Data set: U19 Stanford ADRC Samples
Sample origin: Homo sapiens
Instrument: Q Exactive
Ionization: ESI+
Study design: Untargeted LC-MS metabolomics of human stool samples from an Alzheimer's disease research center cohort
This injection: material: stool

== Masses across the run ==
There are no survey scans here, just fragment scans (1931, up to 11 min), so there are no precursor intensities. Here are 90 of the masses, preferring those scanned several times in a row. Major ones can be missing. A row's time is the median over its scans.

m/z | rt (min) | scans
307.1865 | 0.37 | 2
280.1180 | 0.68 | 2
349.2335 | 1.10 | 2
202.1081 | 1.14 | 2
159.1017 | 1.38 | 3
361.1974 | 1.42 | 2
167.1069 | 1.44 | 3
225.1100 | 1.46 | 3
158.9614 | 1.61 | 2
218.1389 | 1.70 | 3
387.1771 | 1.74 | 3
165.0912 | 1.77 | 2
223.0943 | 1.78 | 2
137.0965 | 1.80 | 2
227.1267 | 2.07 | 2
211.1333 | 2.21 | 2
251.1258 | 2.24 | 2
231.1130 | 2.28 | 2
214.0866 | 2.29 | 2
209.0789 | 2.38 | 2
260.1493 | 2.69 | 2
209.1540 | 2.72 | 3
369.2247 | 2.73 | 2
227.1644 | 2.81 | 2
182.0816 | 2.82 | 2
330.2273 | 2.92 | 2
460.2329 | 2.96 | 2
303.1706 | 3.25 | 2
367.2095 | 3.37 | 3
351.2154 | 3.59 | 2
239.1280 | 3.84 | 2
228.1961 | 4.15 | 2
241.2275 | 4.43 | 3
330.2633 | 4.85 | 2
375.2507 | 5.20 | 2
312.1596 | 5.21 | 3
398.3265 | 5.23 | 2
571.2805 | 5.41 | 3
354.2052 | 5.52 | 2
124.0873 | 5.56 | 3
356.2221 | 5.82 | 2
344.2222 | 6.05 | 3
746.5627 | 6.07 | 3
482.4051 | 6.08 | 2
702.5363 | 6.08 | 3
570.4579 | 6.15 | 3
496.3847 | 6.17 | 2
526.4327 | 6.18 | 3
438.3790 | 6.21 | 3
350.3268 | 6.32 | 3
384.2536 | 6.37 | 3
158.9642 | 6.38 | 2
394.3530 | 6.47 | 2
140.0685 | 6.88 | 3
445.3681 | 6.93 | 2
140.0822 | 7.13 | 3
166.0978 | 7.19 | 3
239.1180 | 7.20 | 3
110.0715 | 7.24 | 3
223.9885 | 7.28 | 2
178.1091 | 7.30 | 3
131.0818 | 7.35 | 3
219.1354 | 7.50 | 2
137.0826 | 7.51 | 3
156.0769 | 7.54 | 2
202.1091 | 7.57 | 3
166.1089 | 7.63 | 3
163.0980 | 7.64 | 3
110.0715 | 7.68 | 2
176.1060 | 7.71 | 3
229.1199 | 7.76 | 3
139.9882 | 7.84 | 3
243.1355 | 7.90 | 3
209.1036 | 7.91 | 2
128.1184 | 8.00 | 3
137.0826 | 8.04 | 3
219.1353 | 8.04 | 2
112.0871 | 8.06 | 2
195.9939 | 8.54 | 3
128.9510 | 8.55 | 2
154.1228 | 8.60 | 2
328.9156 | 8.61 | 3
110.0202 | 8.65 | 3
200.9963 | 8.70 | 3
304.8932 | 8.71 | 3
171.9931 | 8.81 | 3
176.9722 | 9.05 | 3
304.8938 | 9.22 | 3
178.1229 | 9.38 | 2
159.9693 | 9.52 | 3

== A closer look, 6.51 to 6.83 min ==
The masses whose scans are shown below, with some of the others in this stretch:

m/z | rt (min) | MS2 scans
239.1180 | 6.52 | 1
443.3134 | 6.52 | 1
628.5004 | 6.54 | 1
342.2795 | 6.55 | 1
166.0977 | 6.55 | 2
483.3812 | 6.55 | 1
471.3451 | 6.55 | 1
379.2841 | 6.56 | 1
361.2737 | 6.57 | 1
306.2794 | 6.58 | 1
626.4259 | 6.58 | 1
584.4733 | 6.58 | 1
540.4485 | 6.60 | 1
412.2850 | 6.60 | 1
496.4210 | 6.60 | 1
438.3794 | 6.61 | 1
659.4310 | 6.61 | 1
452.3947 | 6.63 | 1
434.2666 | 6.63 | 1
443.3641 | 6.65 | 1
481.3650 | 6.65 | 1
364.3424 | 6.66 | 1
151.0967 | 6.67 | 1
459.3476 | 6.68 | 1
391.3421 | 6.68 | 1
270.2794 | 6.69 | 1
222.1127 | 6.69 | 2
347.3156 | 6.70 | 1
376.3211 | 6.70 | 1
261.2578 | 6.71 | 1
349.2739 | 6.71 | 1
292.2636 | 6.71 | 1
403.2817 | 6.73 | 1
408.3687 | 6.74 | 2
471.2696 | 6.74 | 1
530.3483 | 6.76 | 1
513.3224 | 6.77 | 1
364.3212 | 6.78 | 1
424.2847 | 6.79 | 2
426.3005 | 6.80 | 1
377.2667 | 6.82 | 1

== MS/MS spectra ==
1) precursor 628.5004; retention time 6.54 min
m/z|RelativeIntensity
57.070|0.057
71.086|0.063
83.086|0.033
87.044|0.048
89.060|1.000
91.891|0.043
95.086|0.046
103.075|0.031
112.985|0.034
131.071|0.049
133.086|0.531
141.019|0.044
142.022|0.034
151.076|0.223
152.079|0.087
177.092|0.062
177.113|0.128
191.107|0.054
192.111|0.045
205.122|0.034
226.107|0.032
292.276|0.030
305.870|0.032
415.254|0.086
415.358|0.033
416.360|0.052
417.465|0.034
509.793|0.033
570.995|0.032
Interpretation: [M+NH4]+ of C32H66O10; a weak lead is CCCCCCCCCCCCCCOCCOCCOCCOCCOCCOCCOCCOCCOCCO or something close to it.
Peak formulas, by exact mass: 57.070: C4H9+; 71.086: C5H11+; 87.044: C4H7O2+; 89.060: C4H9O2+; 95.086: C7H11+; 131.071: C6H11O3+; 133.086: C6H13O3+; 141.019: C6H5O4+; 151.076: C9H11O2+; 177.092: C11H13O2+; 177.113: C8H17O4+; 191.107: C12H15O2+; 415.254: C18H39O10+

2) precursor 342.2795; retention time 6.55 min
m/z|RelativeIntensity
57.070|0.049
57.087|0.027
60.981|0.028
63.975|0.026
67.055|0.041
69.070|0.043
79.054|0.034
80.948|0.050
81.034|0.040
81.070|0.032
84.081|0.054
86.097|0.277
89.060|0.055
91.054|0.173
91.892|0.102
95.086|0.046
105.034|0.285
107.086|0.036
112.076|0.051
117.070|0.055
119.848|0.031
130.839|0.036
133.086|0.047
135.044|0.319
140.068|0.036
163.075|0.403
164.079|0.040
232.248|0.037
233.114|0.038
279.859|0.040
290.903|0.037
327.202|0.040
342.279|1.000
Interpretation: Low-mass fragments fit 133.086 C6H13O3+, 117.070 C9H9+, 112.076 C6H10NO+, 107.086 C8H11+, 95.086 C7H11+, 91.054 C7H7+, 89.060 C4H9O2+, 86.097 C5H12N+, 84.081 C5H10N+, 81.070 C6H9+, 81.034 C5H5O+, 79.054 C6H7+, 69.070 C5H9+, 67.055 C5H7+, 57.070 C4H9+.

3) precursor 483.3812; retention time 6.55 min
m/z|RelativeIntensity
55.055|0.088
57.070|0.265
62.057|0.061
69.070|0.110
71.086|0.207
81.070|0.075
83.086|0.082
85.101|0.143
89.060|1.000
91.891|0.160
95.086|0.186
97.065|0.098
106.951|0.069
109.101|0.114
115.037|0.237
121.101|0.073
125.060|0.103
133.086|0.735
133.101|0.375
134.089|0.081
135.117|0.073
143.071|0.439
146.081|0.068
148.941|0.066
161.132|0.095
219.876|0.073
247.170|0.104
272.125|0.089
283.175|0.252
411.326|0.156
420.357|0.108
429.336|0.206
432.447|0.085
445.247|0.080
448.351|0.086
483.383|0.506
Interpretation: Best ion formula, uncertain: C30H52NaO3+.
Peak formulas, by exact mass: 55.055: C4H7+; 57.070: C4H9+; 69.070: C5H9+; 71.086: C5H11+; 81.070: C6H9+; 83.086: C6H11+; 85.101: C6H13+; 95.086: C7H11+; 97.065: C6H9O+; 109.101: C8H13+; 115.037: C3H8NaO3+; 121.101: C9H13+; 125.060: C7H9O2+; 133.101: C10H13+; 135.117: C10H15+; 143.071: C7H11O3+; 161.132: C12H17+; 247.170: C16H23O2+; 483.383: C30H52NaO3+ (precursor)

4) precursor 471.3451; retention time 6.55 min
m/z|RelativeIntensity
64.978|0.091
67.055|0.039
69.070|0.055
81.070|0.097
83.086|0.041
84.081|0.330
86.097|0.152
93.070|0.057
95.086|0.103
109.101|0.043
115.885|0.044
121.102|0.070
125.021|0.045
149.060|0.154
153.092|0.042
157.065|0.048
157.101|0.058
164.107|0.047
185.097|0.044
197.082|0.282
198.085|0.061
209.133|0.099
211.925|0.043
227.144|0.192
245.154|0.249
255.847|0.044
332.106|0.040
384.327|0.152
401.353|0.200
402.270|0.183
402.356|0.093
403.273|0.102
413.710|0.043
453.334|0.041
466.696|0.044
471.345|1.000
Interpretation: Neutral losses: H2O to 453.334. Low-mass fragments fit 157.101 C12H13+, 121.102 C9H13+, 109.101 C8H13+, 95.086 C7H11+, 93.070 C7H9+, 86.097 C5H12N+, 84.081 C5H10N+, 83.086 C6H11+, 81.070 C6H9+, 69.070 C5H9+, 67.055 C5H7+.

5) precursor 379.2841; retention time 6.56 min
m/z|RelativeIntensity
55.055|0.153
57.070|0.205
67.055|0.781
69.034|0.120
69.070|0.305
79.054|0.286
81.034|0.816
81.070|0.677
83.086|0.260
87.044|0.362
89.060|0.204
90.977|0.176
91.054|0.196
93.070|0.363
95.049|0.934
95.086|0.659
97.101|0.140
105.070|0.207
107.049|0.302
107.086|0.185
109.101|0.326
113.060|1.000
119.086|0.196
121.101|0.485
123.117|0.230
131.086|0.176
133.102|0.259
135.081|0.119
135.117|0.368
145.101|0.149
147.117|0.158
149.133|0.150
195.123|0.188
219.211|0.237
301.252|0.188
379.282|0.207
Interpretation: Best ion formula, uncertain: C23H39O4+.
Peak formulas, by exact mass: 55.055: C4H7+; 57.070: C4H9+; 67.055: C5H7+; 69.034: C4H5O+; 69.070: C5H9+; 79.054: C6H7+; 81.034: C5H5O+; 81.070: C6H9+; 83.086: C6H11+; 87.044: C4H7O2+; 91.054: C7H7+; 93.070: C7H9+; 95.049: C6H7O+; 95.086: C7H11+; 97.101: C7H13+; 105.070: C8H9+; 107.049: C7H7O+; 107.086: C8H11+; 109.101: C8H13+; 113.060: C6H9O2+; 119.086: C9H11+; 121.101: C9H13+; 123.117: C9H15+; 131.086: C10H11+; 133.102: C10H13+; 135.081: C9H11O+; 135.117: C10H15+; 145.101: C11H13+; 147.117: C11H15+; 149.133: C11H17+; 219.211: C16H27+ (loss of C7H12O4); 301.252: C21H33O+ (loss of C2H6O3); 379.282: C23H39O4+ (precursor)

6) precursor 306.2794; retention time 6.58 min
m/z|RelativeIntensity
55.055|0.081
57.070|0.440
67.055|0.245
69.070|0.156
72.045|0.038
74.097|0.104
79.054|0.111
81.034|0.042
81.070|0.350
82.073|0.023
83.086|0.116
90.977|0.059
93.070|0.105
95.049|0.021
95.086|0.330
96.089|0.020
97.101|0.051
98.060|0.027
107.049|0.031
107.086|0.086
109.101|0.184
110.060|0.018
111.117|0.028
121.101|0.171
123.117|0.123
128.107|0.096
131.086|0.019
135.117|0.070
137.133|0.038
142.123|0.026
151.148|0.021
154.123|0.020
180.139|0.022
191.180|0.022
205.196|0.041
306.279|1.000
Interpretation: Tentatively the lipid FA 16:3 amide of isobutylamine (C20H35NO, [M+H]+).
Peak formulas, by exact mass: 55.055: C4H7+; 57.070: C4H9+; 67.055: C5H7+; 69.070: C5H9+; 72.045: C3H6NO+; 74.097: C4H12N+; 79.054: C6H7+; 81.034: C5H5O+; 81.070: C6H9+; 83.086: C6H11+; 93.070: C7H9+; 95.049: C6H7O+; 95.086: C7H11+; 97.101: C7H13+; 98.060: C5H8NO+; 107.049: C7H7O+ (loss of C13H29N); 107.086: C8H11+ (loss of C12H25NO); 109.101: C8H13+ (loss of C12H23NO); 110.060: C6H8NO+ (loss of C14H28); 111.117: C8H15+ (loss of C12H21NO); 121.101: C9H13+ (loss of C11H23NO); 123.117: C9H15+ (loss of C11H21NO); 128.107: C7H14NO+ (loss of C13H22); 131.086: C10H11+; 135.117: C10H15+ (loss of C10H21NO); 137.133: C10H17+ (loss of C10H19NO); 142.123: C8H16NO+ (loss of C12H20); 151.148: C11H19+ (loss of C9H17NO); 154.123: C9H16NO+ (loss of C11H20); 180.139: C11H18NO+ (loss of C9H18); 191.180: C14H23+ (loss of C6H13NO); 205.196: C15H25+ (loss of C5H11NO); 306.279: C20H36NO+ (precursor)

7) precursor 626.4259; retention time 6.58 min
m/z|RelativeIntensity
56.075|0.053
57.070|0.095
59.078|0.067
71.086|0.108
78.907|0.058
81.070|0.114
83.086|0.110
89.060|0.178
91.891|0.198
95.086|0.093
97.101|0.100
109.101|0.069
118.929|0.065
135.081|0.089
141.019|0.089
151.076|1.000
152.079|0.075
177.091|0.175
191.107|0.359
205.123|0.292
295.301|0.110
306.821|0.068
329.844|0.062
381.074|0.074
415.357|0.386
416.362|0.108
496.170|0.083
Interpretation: Ion C34H60NO9+, likely [M+NH4]+ of C34H56O9; structure open.
Peak formulas, by exact mass: 57.070: C4H9+; 71.086: C5H11+; 81.070: C6H9+; 83.086: C6H11+; 95.086: C7H11+; 97.101: C7H13+; 109.101: C8H13+; 135.081: C9H11O+; 141.019: C6H5O4+; 151.076: C9H11O2+; 177.091: C11H13O2+; 191.107: C12H15O2+; 205.123: C13H17O2+; 295.301: C20H39O+; 415.357: C28H47O2+

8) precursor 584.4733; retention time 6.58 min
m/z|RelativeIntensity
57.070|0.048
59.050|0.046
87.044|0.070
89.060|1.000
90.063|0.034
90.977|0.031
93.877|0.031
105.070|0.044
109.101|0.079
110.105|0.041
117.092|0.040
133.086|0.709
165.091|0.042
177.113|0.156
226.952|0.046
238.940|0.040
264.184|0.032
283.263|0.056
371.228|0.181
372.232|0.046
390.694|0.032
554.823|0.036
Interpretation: [M+NH4]+ of C30H62O9; a weak lead is CCCCCCCCCCCCCCOCCOCCOCCOCCOCCOCCOCCOCCO or something close to it.
Peak formulas, by exact mass: 57.070: C4H9+; 59.050: C3H7O+; 87.044: C4H7O2+; 89.060: C4H9O2+; 105.070: C8H9+; 109.101: C8H13+; 133.086: C6H13O3+; 165.091: C10H13O2+; 177.113: C8H17O4+; 283.263: C18H35O2+; 371.228: C16H35O9+

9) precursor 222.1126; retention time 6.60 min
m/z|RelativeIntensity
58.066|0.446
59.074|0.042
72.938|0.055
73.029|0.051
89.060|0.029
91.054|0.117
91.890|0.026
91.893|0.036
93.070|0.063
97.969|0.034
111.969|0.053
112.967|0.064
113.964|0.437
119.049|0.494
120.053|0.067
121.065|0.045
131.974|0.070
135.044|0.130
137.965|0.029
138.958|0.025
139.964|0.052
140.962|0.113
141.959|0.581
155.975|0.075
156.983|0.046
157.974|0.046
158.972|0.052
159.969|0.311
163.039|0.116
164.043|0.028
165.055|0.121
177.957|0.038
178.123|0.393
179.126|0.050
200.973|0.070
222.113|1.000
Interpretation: Best ion formula, uncertain: C12H16NO3+.
Peak formulas, by exact mass: 58.066: C3H8N+ (loss of C9H8O3); 73.029: C3H5O2+ (loss of C9H11NO); 91.054: C7H7+ (loss of C5H9NO3); 93.070: C7H9+ (loss of C5H7NO3); 119.049: C8H7O+ (loss of C4H9NO2); 121.065: C8H9O+ (loss of C4H7NO2); 135.044: C8H7O2+ (loss of C4H9NO); 163.039: C9H7O3+ (loss of C3H9N); 165.055: C9H9O3+ (loss of C3H7N); 178.123: C11H16NO+ (loss of CO2); 222.113: C12H16NO3+ (precursor)

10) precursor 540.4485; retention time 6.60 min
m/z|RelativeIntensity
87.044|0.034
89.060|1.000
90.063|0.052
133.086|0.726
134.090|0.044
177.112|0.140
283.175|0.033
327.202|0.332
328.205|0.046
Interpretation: [M+NH4]+ of C28H58O8; a weak lead is CCCCCCCCCCCCCCOCCOCCOCCOCCOCCOCCOCCO or something close to it. Likely class: Organooxygen compounds.
Peak formulas, by exact mass: 327.202: C14H31O8+

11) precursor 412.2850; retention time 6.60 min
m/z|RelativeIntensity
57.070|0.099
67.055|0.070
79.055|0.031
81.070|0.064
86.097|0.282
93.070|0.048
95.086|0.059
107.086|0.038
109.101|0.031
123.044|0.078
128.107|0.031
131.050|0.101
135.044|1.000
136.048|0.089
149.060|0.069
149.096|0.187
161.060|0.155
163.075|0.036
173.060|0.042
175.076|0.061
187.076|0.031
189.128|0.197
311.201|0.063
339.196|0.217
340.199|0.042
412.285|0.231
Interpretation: C26H37NO3, seen as [M+H]+. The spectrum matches Brachystamide b, CC(C)CNC(=O)C=CC=CCCCCCCCCC=Cc1ccc2c(c1)OCO2 (MSI level 2). The spectrum does not place double bonds or branches.
Peak formulas, by exact mass: 57.070: C4H9+; 67.055: C5H7+; 79.055: C6H7+; 81.070: C6H9+; 86.097: C5H12N+; 93.070: C7H9+; 95.086: C7H11+; 107.086: C8H11+; 109.101: C8H13+; 123.044: C7H7O2+; 128.107: C7H14NO+; 131.050: C9H7O+; 135.044: C8H7O2+; 149.060: C9H9O2+; 161.060: C10H9O2+; 163.075: C10H11O2+; 173.060: C11H9O2+; 175.076: C11H11O2+; 187.076: C12H11O2+; 311.201: C21H27O2+ (loss of C5H11NO); 339.196: C22H27O3+ (loss of C4H11N); 412.285: C26H38NO3+ (precursor)

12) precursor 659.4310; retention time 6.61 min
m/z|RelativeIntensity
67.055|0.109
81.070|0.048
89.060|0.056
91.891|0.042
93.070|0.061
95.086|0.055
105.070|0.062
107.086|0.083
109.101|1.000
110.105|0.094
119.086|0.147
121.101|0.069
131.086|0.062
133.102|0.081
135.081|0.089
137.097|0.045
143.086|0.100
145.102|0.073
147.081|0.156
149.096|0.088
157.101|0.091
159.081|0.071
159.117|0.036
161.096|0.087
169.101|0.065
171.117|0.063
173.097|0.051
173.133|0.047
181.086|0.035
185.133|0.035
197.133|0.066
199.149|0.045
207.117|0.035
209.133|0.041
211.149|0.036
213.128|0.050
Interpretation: [M+H]+ of Fucoxanthin (C42H58O6); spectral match. CC(=O)OC1CC(C)(C)C(=C=CC(C)=CC=CC(C)=CC=CC=C(C)C=CC=C(C)C(=O)CC23OC2(C)CC(O)CC3(C)C)C(C)(O)C1.
Peak formulas, by exact mass: 67.055: C5H7+; 81.070: C6H9+; 93.070: C7H9+; 95.086: C7H11+; 105.070: C8H9+; 107.086: C8H11+; 109.101: C8H13+; 119.086: C9H11+; 121.101: C9H13+; 131.086: C10H11+; 133.102: C10H13+; 135.081: C9H11O+; 137.097: C9H13O+; 143.086: C11H11+; 145.102: C11H13+; 147.081: C10H11O+; 149.096: C10H13O+; 157.101: C12H13+; 159.081: C11H11O+; 159.117: C12H15+; 161.096: C11H13O+; 169.101: C13H13+; 171.117: C13H15+; 173.097: C12H13O+; 173.133: C13H17+; 185.133: C14H17+; 197.133: C15H17+; 199.149: C15H19+; 207.117: C16H15+; 209.133: C16H17+; 211.149: C16H19+; 213.128: C15H17O+

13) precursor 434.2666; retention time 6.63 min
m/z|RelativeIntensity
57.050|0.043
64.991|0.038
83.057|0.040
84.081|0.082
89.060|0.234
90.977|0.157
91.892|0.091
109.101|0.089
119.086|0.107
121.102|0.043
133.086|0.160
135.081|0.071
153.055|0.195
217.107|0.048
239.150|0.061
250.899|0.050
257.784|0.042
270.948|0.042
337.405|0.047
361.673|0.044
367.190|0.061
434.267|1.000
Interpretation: Elutes with scan 11, and the two masses fit one molecule, C26H37NO3, as [M+H]+ there and [M+Na]+ here. [M+Na]+ of C26H37NO3; probably Brachystamide b, CC(C)CNC(=O)C=CC=CCCCCCCCCC=Cc1ccc2c(c1)OCO2 or a near isomer. This ion alone may not settle the call.
Peak formulas, by exact mass: 84.081: C5H10N+; 109.101: C8H13+; 119.086: C9H11+; 121.102: C9H13+; 135.081: C9H11O+; 153.055: C8H9O3+; 217.107: C11H16NNaO2+•; 434.267: C26H37NNaO3+ (precursor)

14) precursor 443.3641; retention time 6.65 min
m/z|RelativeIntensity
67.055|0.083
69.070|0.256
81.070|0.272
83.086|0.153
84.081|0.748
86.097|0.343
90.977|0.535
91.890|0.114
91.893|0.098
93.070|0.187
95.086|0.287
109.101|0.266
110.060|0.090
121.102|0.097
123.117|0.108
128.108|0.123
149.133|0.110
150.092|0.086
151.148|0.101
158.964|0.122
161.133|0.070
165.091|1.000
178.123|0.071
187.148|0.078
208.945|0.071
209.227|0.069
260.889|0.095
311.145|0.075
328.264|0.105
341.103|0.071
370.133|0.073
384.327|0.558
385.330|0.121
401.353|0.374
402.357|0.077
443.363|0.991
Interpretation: Best ion formula, uncertain: C28H47N2O2+.
Peak formulas, by exact mass: 67.055: C5H7+; 69.070: C5H9+; 81.070: C6H9+; 83.086: C6H11+; 84.081: C5H10N+; 86.097: C5H12N+; 93.070: C7H9+; 95.086: C7H11+; 109.101: C8H13+; 110.060: C6H8NO+; 121.102: C9H13+; 123.117: C9H15+; 128.108: C7H14NO+; 149.133: C11H17+; 150.092: C9H12NO+; 151.148: C11H19+; 161.133: C12H17+; 165.091: C10H13O2+; 178.123: C11H16NO+; 187.148: C14H19+; 209.227: C15H29+; 328.264: C22H34NO+ (loss of C6H13NO); 384.327: C26H42NO+ (loss of C2H5NO); 401.353: C26H45N2O+ (loss of C2H2O); 443.363: C28H47N2O2+ (precursor)

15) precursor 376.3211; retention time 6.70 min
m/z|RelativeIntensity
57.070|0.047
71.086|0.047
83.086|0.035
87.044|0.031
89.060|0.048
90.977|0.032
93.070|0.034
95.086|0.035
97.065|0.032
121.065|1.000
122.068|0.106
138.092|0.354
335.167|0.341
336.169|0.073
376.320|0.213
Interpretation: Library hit: N(CCc1ccc(O)cc1)C(=O)CCCCCCCCCCCCCCC; C24H41NO2; [M+H]+. Branching and double-bond position are not determined by this spectrum.
Peak formulas, by exact mass: 57.070: C4H9+; 71.086: C5H11+; 83.086: C6H11+; 121.065: C8H9O+; 138.092: C8H12NO+; 376.320: C24H42NO2+ (precursor)

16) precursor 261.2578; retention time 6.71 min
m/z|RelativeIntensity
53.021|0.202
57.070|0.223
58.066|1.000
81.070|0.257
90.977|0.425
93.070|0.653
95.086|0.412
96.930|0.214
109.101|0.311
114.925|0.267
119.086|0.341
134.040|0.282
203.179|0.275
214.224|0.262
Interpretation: Best ion formula, uncertain: C19H33+. The call may need more than this one scan. Much of the strong signal is not assigned to this ion.

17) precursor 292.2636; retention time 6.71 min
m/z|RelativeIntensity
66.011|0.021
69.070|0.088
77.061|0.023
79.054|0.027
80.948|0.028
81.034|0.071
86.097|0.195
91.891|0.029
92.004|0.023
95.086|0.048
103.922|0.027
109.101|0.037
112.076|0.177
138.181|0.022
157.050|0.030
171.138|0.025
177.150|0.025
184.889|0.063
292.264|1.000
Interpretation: Composition C19H34NO+; not identified further.
Peak formulas, by exact mass: 66.011: C4H2O+•; 69.070: C5H9+; 79.054: C6H7+; 81.034: C5H5O+; 86.097: C5H12N+; 95.086: C7H11+ (loss of C12H23NO); 109.101: C8H13+ (loss of C11H21NO); 112.076: C6H10NO+ (loss of C13H24); 292.264: C19H34NO+ (precursor)

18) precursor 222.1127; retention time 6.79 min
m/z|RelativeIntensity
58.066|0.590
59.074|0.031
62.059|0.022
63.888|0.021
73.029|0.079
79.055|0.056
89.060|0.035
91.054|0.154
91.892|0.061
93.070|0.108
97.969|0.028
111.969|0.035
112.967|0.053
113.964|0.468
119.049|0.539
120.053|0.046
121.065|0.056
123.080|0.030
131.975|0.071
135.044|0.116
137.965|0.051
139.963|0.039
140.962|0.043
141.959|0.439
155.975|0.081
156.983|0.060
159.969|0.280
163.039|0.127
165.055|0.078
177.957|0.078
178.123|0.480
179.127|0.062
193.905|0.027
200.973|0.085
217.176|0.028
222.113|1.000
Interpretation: Composition C12H16NO3+; not identified further.
Peak formulas, by exact mass: 58.066: C3H8N+ (loss of C9H8O3); 73.029: C3H5O2+ (loss of C9H11NO); 79.055: C6H7+ (loss of C6H9NO3); 91.054: C7H7+ (loss of C5H9NO3); 93.070: C7H9+ (loss of C5H7NO3); 119.049: C8H7O+ (loss of C4H9NO2); 121.065: C8H9O+ (loss of C4H7NO2); 123.080: C8H11O+ (loss of C4H5NO2); 135.044: C8H7O2+ (loss of C4H9NO); 163.039: C9H7O3+ (loss of C3H9N); 165.055: C9H9O3+ (loss of C3H7N); 178.123: C11H16NO+ (loss of CO2); 222.113: C12H16NO3+ (precursor)

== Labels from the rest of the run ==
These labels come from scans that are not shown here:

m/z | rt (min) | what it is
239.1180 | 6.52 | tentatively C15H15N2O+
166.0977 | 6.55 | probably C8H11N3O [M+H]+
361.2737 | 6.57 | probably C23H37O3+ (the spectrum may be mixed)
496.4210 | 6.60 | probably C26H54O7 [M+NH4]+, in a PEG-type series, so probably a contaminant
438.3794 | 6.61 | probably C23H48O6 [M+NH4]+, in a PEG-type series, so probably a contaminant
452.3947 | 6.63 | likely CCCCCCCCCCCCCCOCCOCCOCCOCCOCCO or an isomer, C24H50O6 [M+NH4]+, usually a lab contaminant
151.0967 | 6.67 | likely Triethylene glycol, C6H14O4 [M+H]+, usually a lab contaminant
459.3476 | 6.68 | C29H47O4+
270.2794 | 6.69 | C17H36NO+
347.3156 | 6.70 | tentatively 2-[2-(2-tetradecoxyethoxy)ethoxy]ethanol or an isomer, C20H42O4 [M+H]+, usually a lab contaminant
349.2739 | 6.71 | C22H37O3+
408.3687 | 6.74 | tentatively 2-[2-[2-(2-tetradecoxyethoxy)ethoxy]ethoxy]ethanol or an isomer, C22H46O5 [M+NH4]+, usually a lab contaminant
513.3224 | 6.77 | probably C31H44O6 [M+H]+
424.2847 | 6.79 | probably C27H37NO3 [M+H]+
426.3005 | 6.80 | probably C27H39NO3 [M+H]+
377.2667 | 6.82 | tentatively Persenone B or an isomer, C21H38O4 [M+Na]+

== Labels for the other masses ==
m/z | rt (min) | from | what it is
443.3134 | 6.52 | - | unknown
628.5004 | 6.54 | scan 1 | tentatively CCCCCCCCCCCCCCOCCOCCOCCOCCOCCOCCOCCOCCOCCO or an isomer, C32H66O10 [M+NH4]+, usually a lab contaminant
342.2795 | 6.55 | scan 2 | unknown
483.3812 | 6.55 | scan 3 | tentatively C30H52NaO3+
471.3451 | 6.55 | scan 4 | unknown
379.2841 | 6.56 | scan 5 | tentatively C23H39O4+
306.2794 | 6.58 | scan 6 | tentatively FA 16:3 amide of isobutylamine, C20H35NO [M+H]+
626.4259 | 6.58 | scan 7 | probably C34H56O9 [M+NH4]+
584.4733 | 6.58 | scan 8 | tentatively CCCCCCCCCCCCCCOCCOCCOCCOCCOCCOCCOCCOCCO or an isomer, C30H62O9 [M+NH4]+, usually a lab contaminant
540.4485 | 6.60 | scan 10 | tentatively CCCCCCCCCCCCCCOCCOCCOCCOCCOCCOCCOCCO or an isomer, C28H58O8 [M+NH4]+, usually a lab contaminant
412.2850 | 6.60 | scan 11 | putatively Brachystamide b or an isomer, C26H37NO3 [M+H]+
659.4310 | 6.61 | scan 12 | putatively Fucoxanthin, C42H58O6 [M+H]+
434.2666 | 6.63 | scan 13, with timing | probably [M+Na]+ of the molecule that gives 412.2850 (putatively Brachystamide b or an isomer)
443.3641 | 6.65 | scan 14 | tentatively C28H47N2O2+
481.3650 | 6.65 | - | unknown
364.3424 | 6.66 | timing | probably [M+NH4]+ of the molecule that gives 347.3156 (tentatively 2-[2-(2-tetradecoxyethoxy)ethoxy]ethanol or an isomer), usually a lab contaminant
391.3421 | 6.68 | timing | probably [M+H]+ of the molecule that gives 408.3687 (C22H46O5), usually a lab contaminant
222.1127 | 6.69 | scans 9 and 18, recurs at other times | tentatively C12H16NO3+ (perhaps background, or a peak's tail)
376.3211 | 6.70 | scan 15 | putatively CCCCCCCCCCCCCCCC(=O)NCCc1ccc(O)cc1 or an isomer, C24H41NO2 [M+H]+
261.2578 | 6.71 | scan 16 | tentatively C19H33+ (the spectrum may be mixed)
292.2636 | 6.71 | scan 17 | C19H34NO+
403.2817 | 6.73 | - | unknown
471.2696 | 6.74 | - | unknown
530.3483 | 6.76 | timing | probably [M+NH4]+ of the molecule that gives 513.3224 (C31H44O6)
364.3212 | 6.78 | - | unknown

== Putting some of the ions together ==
- At 6.60 min, 2 masses probably come from one molecule, putatively Brachystamide b or an isomer (C26H37NO3): 412.2850 [M+H]+ and 434.2666 [M+Na]+.
- At 6.70 min, 2 masses probably come from one molecule, tentatively 2-[2-(2-tetradecoxyethoxy)ethoxy]ethanol or an isomer (C20H42O4), usually a lab contaminant: 347.3156 [M+H]+ and 364.3424 [M+NH4]+.
- At 6.74 min, 2 masses probably come from one molecule, tentatively 2-[2-[2-(2-tetradecoxyethoxy)ethoxy]ethoxy]ethanol or an isomer (C22H46O5), usually a lab contaminant: 408.3687 [M+NH4]+ and 391.3421 [M+H]+.
- At 6.77 min, 2 masses probably come from one molecule, C31H44O6: 513.3224 [M+H]+ and 530.3483 [M+NH4]+.